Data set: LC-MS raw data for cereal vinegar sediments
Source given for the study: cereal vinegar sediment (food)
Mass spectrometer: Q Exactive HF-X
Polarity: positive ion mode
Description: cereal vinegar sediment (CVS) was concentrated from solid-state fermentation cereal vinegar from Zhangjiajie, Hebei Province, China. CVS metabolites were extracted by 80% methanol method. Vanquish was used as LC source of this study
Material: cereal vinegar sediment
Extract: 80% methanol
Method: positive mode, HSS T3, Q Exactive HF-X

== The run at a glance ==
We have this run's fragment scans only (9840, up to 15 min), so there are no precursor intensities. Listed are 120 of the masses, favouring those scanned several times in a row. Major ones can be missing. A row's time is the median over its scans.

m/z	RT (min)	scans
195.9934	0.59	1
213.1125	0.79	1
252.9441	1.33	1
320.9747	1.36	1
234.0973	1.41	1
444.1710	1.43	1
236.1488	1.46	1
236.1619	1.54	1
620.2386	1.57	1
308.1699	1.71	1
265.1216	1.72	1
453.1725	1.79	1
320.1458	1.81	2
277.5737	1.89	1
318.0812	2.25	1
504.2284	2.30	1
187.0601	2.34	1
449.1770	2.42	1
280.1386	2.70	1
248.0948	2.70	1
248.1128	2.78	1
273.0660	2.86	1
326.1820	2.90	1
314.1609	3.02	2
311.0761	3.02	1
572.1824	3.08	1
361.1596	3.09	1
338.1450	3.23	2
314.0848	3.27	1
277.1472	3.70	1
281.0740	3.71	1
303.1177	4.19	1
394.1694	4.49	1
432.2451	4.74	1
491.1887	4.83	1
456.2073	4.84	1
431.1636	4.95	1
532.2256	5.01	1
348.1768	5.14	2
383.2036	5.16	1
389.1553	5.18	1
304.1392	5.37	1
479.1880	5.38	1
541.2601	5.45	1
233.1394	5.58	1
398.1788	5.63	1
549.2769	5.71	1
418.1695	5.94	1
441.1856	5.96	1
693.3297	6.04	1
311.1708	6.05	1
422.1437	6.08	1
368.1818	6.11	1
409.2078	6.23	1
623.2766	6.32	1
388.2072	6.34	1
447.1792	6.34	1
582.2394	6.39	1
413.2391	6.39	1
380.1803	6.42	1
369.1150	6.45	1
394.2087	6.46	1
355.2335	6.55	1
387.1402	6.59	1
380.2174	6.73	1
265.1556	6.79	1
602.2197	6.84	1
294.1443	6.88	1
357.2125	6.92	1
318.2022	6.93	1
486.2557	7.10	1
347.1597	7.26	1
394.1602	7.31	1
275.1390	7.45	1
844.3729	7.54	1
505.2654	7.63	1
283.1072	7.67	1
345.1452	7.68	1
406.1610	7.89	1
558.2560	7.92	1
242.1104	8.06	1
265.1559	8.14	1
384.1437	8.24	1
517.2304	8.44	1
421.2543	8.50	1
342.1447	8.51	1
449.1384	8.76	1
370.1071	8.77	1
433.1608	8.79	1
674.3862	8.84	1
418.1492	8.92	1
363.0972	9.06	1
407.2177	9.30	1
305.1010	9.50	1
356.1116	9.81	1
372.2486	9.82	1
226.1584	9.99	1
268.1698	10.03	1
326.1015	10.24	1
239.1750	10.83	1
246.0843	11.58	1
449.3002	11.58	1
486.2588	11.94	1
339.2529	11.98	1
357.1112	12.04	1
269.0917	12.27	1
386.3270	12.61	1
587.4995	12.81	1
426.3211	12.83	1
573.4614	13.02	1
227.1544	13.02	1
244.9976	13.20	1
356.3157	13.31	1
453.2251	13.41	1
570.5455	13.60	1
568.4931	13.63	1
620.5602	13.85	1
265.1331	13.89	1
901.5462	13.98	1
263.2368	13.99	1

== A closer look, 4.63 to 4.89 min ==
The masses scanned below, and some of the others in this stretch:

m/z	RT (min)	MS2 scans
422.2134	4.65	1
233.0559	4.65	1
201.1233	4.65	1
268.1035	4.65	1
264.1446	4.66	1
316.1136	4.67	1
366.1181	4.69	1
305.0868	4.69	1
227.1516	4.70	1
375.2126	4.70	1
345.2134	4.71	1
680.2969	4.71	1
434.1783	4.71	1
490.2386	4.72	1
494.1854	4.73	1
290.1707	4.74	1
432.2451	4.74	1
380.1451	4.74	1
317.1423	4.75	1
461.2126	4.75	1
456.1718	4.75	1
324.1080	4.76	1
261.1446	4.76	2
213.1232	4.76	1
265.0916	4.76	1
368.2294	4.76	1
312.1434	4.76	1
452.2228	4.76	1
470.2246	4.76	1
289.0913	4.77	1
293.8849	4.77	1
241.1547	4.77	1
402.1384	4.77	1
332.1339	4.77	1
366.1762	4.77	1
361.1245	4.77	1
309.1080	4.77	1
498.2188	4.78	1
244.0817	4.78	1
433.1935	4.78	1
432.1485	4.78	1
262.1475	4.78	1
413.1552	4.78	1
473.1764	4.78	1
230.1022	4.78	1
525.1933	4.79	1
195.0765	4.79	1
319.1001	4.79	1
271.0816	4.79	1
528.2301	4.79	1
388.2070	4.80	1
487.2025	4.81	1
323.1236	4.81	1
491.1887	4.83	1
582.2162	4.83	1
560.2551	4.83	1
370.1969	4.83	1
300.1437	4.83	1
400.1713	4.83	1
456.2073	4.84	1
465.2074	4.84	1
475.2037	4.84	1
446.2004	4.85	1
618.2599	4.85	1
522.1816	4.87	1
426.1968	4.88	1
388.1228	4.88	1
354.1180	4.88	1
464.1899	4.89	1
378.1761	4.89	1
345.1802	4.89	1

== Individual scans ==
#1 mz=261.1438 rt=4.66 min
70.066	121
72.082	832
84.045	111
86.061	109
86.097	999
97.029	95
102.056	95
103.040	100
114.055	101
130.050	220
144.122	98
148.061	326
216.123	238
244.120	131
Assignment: [M+H]+ of C11H20N2O5. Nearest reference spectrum Leu-Glu, CC(C)CC(N)C(=O)NC(CCC(=O)O)C(=O)O; the fit is partial, so an isomer is as likely.
Annotated peaks: m/z 70.066 C4H8N+; m/z 72.082 C4H10N+; m/z 84.045 C4H6NO+; m/z 86.097 C5H12N+; m/z 102.056 C4H8NO2+; m/z 130.050 C5H8NO3+; m/z 148.061 C5H10NO4+

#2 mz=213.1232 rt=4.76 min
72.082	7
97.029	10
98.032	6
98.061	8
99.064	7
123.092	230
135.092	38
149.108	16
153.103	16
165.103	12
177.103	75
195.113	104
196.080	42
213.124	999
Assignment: Ion formula C10H17N2O3+; adduct and structure open. Estimated probability 1.00.
Annotated peaks: m/z 97.029 C5H5O2+; m/z 123.092 C7H11N2+; m/z 135.092 C8H11N2+; m/z 149.108 C9H13N2+; m/z 153.103 C8H13N2O+; m/z 165.103 C9H13N2O+; m/z 177.103 C10H13N2O+; m/z 195.113 C10H15N2O2+; m/z 213.124 C10H17N2O3+ precursor

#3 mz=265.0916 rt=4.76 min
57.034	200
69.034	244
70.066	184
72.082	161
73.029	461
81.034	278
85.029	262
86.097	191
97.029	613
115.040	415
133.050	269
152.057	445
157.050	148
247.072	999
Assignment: Losses from the precursor: C5H8O4 to 133.050, C6H12O6 to 85.029. By mass alone: 133.050 C5H9O4+, 115.040 C5H7O3+, 97.029 C5H5O2+, 86.097 C5H12N+, 85.029 C4H5O2+, 81.034 C5H5O+, 73.029 C3H5O2+, 72.082 C4H10N+, 70.066 C4H8N+, 69.034 C4H5O+.

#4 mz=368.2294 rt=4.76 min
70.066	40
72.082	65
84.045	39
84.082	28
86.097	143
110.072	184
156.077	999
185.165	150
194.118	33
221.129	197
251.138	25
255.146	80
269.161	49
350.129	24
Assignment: Ion C17H30N5O4+, likely [M+H]+ of C17H29N5O4; structure open. Estimated probability 0.91. Class: Polypeptides.
Annotated peaks: m/z 72.082 C4H10N+; m/z 86.097 C5H12N+; m/z 110.072 C5H8N3+; m/z 156.077 C6H10N3O2+; m/z 185.165 C10H21N2O+; m/z 221.129 C12H17N2O2+; m/z 255.146 C11H19N4O3+; m/z 269.161 C12H21N4O3+

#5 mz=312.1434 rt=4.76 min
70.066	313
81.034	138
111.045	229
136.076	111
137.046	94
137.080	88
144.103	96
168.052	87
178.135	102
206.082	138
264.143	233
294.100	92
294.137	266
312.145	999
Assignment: By mass alone: 144.103 C7H14NO2+, 137.046 C5H5N4O+, 136.076 C8H10NO+, 111.045 C6H7O2+, 81.034 C5H5O+, 70.066 C4H8N+.

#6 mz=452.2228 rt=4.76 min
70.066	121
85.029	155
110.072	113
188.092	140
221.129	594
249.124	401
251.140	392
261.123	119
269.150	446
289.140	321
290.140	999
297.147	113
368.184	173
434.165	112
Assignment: By mass alone: 110.072 C5H8N3+, 85.029 C4H5O2+, 70.066 C4H8N+.

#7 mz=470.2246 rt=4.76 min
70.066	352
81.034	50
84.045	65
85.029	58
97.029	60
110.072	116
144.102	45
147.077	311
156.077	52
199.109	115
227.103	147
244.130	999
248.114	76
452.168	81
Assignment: Ion formula C20H32N5O8+; adduct and structure open. Estimated probability 1.00. Class: Polypeptides.
Annotated peaks: m/z 70.066 C4H8N+; m/z 81.034 C5H5O+; m/z 84.045 C4H6NO+; m/z 85.029 C4H5O2+; m/z 97.029 C5H5O2+; m/z 110.072 C5H8N3+; m/z 144.102 C7H14NO2+; m/z 147.077 C5H11N2O3+; m/z 156.077 C6H10N3O2+; m/z 199.109 C9H15N2O3+; m/z 227.103 C8H13N5O3+•; m/z 244.130 C10H18N3O4+; m/z 248.114 C10H18NO6+

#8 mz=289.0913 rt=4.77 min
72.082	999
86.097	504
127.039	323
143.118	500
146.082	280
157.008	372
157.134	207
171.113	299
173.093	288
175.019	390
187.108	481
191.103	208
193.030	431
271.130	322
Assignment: Losses from the precursor: C6H10O5 to 127.039. By mass alone: 173.093 C7H13N2O3+, 146.082 C6H12NO3+, 127.039 C6H7O3+, 86.097 C5H12N+, 72.082 C4H10N+.

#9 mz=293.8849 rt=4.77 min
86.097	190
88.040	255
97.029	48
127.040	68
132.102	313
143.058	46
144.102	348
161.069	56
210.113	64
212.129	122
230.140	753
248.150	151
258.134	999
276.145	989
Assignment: By mass alone: 88.040 C3H6NO2+, 86.097 C5H12N+.

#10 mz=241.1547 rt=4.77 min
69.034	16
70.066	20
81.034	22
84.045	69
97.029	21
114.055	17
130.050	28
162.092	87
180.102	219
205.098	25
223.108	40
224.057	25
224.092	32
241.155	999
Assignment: Ion formula C12H21N2O3+; adduct and structure open. Estimated probability 0.98.
Annotated peaks: m/z 69.034 C4H5O+; m/z 70.066 C4H8N+; m/z 81.034 C5H5O+; m/z 84.045 C4H6NO+; m/z 97.029 C5H5O2+; m/z 114.055 C5H8NO2+; m/z 130.050 C5H8NO3+; m/z 162.092 C10H12NO+; m/z 180.102 C10H14NO2+; m/z 241.155 C12H21N2O3+ precursor

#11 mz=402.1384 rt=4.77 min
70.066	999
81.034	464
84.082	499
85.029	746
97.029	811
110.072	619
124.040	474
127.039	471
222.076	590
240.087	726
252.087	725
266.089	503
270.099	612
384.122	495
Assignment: Ion formula C17H24NO10+; adduct and structure open. Estimated probability 0.98.
Annotated peaks: m/z 70.066 C4H8N+; m/z 81.034 C5H5O+; m/z 84.082 C5H10N+; m/z 85.029 C4H5O2+; m/z 97.029 C5H5O2+; m/z 124.040 C6H6NO2+; m/z 127.039 C6H7O3+; m/z 240.087 C11H14NO5+; m/z 252.087 C12H14NO5+; m/z 266.089 C9H16NO8+; m/z 270.099 C12H16NO6+

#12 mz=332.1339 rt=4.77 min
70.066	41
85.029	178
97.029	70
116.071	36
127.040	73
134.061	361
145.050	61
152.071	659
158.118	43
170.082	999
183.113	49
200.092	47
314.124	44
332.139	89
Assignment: Ion formula C14H22NO8+; adduct and structure open. Estimated probability 1.00.
Annotated peaks: m/z 70.066 C4H8N+; m/z 85.029 C4H5O2+; m/z 97.029 C5H5O2+; m/z 127.040 C6H7O3+; m/z 134.061 C8H8NO+; m/z 145.050 C6H9O4+; m/z 152.071 C8H10NO2+; m/z 158.118 C8H16NO2+; m/z 170.082 C8H12NO3+; m/z 200.092 C9H14NO4+; m/z 314.124 C14H20NO7+; m/z 332.139 C14H22NO8+ precursor

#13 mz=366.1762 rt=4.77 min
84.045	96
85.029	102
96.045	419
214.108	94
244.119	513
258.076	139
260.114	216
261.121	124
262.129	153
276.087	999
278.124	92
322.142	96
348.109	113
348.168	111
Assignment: Losses from the precursor: H2O to 348.168. By mass alone: 96.045 C5H6NO+, 85.029 C4H5O2+, 84.045 C4H6NO+.

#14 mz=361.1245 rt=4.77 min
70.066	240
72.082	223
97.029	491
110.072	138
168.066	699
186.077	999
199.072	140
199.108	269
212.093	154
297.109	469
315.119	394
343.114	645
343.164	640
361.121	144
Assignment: Ion formula C14H21N2O9+; adduct and structure open. Estimated probability 0.97.
Annotated peaks: m/z 70.066 C4H8N+; m/z 72.082 C4H10N+; m/z 97.029 C5H5O2+; m/z 168.066 C8H10NO3+; m/z 186.077 C8H12NO4+; m/z 199.072 C8H11N2O4+; m/z 199.108 C9H15N2O3+; m/z 212.093 C10H14NO4+; m/z 297.109 C13H17N2O6+; m/z 315.119 C13H19N2O7+; m/z 343.114 C14H19N2O8+

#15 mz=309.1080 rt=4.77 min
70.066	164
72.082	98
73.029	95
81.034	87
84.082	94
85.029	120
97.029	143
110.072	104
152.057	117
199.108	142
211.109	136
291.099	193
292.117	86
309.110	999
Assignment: Tentative composition C14H17N2O6+. Estimated probability 0.88.
Annotated peaks: m/z 70.066 C4H8N+; m/z 72.082 C4H10N+; m/z 73.029 C3H5O2+; m/z 81.034 C5H5O+; m/z 84.082 C5H10N+; m/z 85.029 C4H5O2+; m/z 97.029 C5H5O2+; m/z 211.109 C10H15N2O3+; m/z 291.099 C14H15N2O5+; m/z 309.110 C14H17N2O6+ precursor
Chance of each structure for C14H16N2O6 [M+H]+: 13% Indicaxanthin, O=C([O-])C1=CC(=CC=[N+]2CCCC2C(=O)O)CC(C(=O)O)N1; 87% something else

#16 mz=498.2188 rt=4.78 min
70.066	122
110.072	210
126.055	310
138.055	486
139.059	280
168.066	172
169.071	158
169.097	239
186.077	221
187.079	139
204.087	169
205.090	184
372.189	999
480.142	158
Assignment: Tentative composition C20H36NO13+. Estimated probability 0.53.
Annotated peaks: m/z 70.066 C4H8N+; m/z 126.055 C6H8NO2+; m/z 138.055 C7H8NO2+; m/z 168.066 C8H10NO3+; m/z 169.071 C5H13O6+; m/z 186.077 C8H12NO4+; m/z 204.087 C8H14NO5+; m/z 205.090 C15H11N+•; m/z 372.189 C14H30NO10+

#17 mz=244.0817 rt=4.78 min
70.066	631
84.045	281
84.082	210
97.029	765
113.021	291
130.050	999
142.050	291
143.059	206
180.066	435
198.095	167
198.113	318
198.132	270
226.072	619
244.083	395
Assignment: Ion formula C10H14NO6+; adduct and structure open. Estimated probability 1.00. Class: Carboxylic acids and derivatives.
Annotated peaks: m/z 70.066 C4H8N+; m/z 84.045 C4H6NO+; m/z 84.082 C5H10N+; m/z 97.029 C5H5O2+; m/z 130.050 C5H8NO3+; m/z 142.050 C6H8NO3+; m/z 180.066 C9H10NO3+; m/z 226.072 C10H12NO5+; m/z 244.083 C10H14NO6+ precursor

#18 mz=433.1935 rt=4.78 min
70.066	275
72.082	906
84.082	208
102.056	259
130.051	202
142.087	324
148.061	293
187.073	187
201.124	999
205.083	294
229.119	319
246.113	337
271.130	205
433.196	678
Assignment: Ion C17H29N4O9+, likely [M+H]+ of C17H28N4O9; structure open. A better scan would help confirm this. Estimated probability 0.73.
Annotated peaks: m/z 70.066 C4H8N+; m/z 72.082 C4H10N+; m/z 84.082 C5H10N+; m/z 102.056 C4H8NO2+; m/z 130.051 C5H8NO3+; m/z 142.087 C7H12NO2+; m/z 148.061 C5H10NO4+; m/z 187.073 C7H11N2O4+; m/z 201.124 C9H17N2O3+; m/z 205.083 C7H13N2O5+; m/z 229.119 C10H17N2O4+; m/z 246.113 C14H16NO3+; m/z 271.130 C12H19N2O5+; m/z 433.196 C17H29N4O9+ precursor

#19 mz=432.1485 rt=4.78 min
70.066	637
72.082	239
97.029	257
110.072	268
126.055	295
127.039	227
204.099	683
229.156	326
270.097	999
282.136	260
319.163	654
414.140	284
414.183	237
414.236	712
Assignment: Losses from the precursor: H2O to 414.140, C6H10O5 to 270.097. By mass alone: 127.039 C6H7O3+, 126.055 C6H8NO2+, 110.072 C5H8N3+, 97.029 C5H5O2+, 70.066 C4H8N+.

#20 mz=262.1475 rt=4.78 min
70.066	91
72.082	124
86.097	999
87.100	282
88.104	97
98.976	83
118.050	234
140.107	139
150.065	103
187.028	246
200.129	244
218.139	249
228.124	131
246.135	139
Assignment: By mass alone: 140.107 C8H14NO+, 118.050 C4H8NO3+, 86.097 C5H12N+, 72.082 C4H10N+, 70.066 C4H8N+. Formula candidates: C12H24NO3S+, score 0.38.

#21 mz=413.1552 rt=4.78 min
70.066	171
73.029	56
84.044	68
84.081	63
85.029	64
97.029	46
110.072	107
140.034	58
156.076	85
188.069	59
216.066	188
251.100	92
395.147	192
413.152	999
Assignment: Losses from the precursor: H2O to 395.147. By mass alone: 110.072 C5H8N3+, 97.029 C5H5O2+, 85.029 C4H5O2+, 84.081 C5H10N+, 84.044 C4H6NO+, 73.029 C3H5O2+, 70.066 C4H8N+.

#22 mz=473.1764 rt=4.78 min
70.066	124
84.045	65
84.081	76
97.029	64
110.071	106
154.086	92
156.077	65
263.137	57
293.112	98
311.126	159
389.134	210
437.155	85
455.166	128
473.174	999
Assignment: Losses from the precursor: C6H10O5 to 311.126. By mass alone: 97.029 C5H5O2+, 84.081 C5H10N+, 84.045 C4H6NO+, 70.066 C4H8N+.

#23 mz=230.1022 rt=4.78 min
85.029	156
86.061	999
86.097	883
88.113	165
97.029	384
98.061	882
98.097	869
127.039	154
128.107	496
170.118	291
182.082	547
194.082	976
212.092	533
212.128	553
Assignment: Ion formula C10H16NO5+; adduct and structure open. Estimated probability 1.00.
Annotated peaks: m/z 85.029 C4H5O2+; m/z 86.061 C4H8NO+; m/z 86.097 C5H12N+; m/z 97.029 C5H5O2+; m/z 98.061 C5H8NO+; m/z 98.097 C6H12N+; m/z 127.039 C6H7O3+; m/z 128.107 C7H14NO+; m/z 182.082 C9H12NO3+; m/z 194.082 C10H12NO3+; m/z 212.092 C10H14NO4+

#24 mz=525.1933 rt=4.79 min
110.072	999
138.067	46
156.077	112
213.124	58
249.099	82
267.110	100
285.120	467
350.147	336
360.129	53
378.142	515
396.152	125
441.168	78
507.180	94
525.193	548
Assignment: Losses from the precursor: C5H7NO3 to 396.152. By mass alone: 156.077 C6H10N3O2+, 110.072 C5H8N3+. Formula candidates: C21H29N6O10+, score 0.22.

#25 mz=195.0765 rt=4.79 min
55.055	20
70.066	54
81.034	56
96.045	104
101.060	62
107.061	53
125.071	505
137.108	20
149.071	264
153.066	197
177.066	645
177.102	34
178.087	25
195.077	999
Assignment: Ion formula C9H11N2O3+; adduct and structure open. Estimated probability 0.99.
Annotated peaks: m/z 70.066 C4H8N+; m/z 81.034 C5H5O+; m/z 96.045 C5H6NO+; m/z 101.060 C5H9O2+; m/z 107.061 C6H7N2+; m/z 125.071 C6H9N2O+; m/z 149.071 C8H9N2O+; m/z 153.066 C7H9N2O2+; m/z 177.066 C9H9N2O2+; m/z 195.077 C9H11N2O3+ precursor

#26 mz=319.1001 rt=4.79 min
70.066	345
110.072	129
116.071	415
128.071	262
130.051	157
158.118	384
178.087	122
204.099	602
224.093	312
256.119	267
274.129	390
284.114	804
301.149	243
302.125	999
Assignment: By mass alone: 130.051 C5H8NO3+, 128.071 C6H10NO2+, 116.071 C5H10NO2+, 110.072 C5H8N3+, 70.066 C4H8N+.

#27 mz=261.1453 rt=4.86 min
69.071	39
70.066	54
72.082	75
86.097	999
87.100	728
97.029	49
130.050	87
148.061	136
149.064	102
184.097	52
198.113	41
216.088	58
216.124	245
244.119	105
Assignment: Tentative composition C11H21N2O5+. A better scan would help confirm this. Estimated probability 0.71.
Annotated peaks: m/z 70.066 C4H8N+; m/z 72.082 C4H10N+; m/z 86.097 C5H12N+; m/z 97.029 C5H5O2+; m/z 130.050 C5H8NO3+; m/z 148.061 C5H10NO4+; m/z 184.097 C9H14NO3+; m/z 198.113 C10H16NO3+; m/z 216.088 C9H14NO5+; m/z 216.124 C10H18NO4+; m/z 244.119 C11H18NO5+
Chance of each structure for C11H20N2O5 [M+H]+: 10% Isoleucylglutamate, CCC(C)C(N)C(=O)NC(CCC(=O)O)C(=O)O; 5% Leu-Glu, CC(C)CC(N)C(=O)NC(CCC(=O)O)C(=O)O; 85% something else

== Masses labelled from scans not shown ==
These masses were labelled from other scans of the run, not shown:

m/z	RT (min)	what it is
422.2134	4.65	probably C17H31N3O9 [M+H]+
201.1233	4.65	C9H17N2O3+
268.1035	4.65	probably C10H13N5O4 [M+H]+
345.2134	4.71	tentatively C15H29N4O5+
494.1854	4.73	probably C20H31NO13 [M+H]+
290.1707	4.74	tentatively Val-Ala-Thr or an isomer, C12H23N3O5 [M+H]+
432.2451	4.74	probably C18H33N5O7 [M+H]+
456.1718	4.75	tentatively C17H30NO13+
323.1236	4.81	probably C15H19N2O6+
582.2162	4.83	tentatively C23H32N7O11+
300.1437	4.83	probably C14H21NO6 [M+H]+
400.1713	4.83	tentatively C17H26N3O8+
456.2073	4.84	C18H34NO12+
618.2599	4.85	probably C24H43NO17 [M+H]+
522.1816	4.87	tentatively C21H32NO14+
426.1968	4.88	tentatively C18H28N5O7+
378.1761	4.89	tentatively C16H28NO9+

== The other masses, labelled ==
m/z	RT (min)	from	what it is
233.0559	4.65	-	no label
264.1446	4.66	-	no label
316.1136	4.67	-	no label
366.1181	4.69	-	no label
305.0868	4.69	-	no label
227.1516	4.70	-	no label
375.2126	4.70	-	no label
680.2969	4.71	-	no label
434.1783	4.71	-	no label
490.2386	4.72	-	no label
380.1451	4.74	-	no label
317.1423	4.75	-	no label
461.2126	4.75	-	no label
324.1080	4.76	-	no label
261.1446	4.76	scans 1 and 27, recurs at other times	tentatively Leu-Glu or an isomer, C11H20N2O5 [M+H]+ (perhaps background, or a peak's tail)
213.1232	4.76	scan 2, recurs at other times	C10H17N2O3+ (perhaps background, or a peak's tail)
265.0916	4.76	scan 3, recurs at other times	no label (perhaps background, or a peak's tail)
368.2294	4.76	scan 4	probably C17H29N5O4 [M+H]+
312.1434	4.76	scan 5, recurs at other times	no label (perhaps background, or a peak's tail)
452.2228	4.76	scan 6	no label
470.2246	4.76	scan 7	C20H32N5O8+
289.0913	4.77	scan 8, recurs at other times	no label (perhaps background, or a peak's tail)
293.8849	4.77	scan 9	no label
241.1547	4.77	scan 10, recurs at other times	C12H21N2O3+ (perhaps background, or a peak's tail)
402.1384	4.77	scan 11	C17H24NO10+
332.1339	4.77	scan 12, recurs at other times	C14H22NO8+ (perhaps background, or a peak's tail)
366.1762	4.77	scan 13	no label
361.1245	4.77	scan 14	C14H21N2O9+
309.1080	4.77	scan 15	tentatively C14H17N2O6+
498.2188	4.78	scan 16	tentatively C20H36NO13+
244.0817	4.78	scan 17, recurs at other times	C10H14NO6+ (perhaps background, or a peak's tail)
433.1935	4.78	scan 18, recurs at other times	probably C17H28N4O9 [M+H]+ (perhaps background, or a peak's tail)
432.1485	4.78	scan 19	no label
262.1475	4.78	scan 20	no label
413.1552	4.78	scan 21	no label
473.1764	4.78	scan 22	no label
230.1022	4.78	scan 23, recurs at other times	C10H16NO5+ (perhaps background, or a peak's tail)
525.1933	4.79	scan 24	no label
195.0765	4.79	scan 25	C9H11N2O3+
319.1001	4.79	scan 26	no label
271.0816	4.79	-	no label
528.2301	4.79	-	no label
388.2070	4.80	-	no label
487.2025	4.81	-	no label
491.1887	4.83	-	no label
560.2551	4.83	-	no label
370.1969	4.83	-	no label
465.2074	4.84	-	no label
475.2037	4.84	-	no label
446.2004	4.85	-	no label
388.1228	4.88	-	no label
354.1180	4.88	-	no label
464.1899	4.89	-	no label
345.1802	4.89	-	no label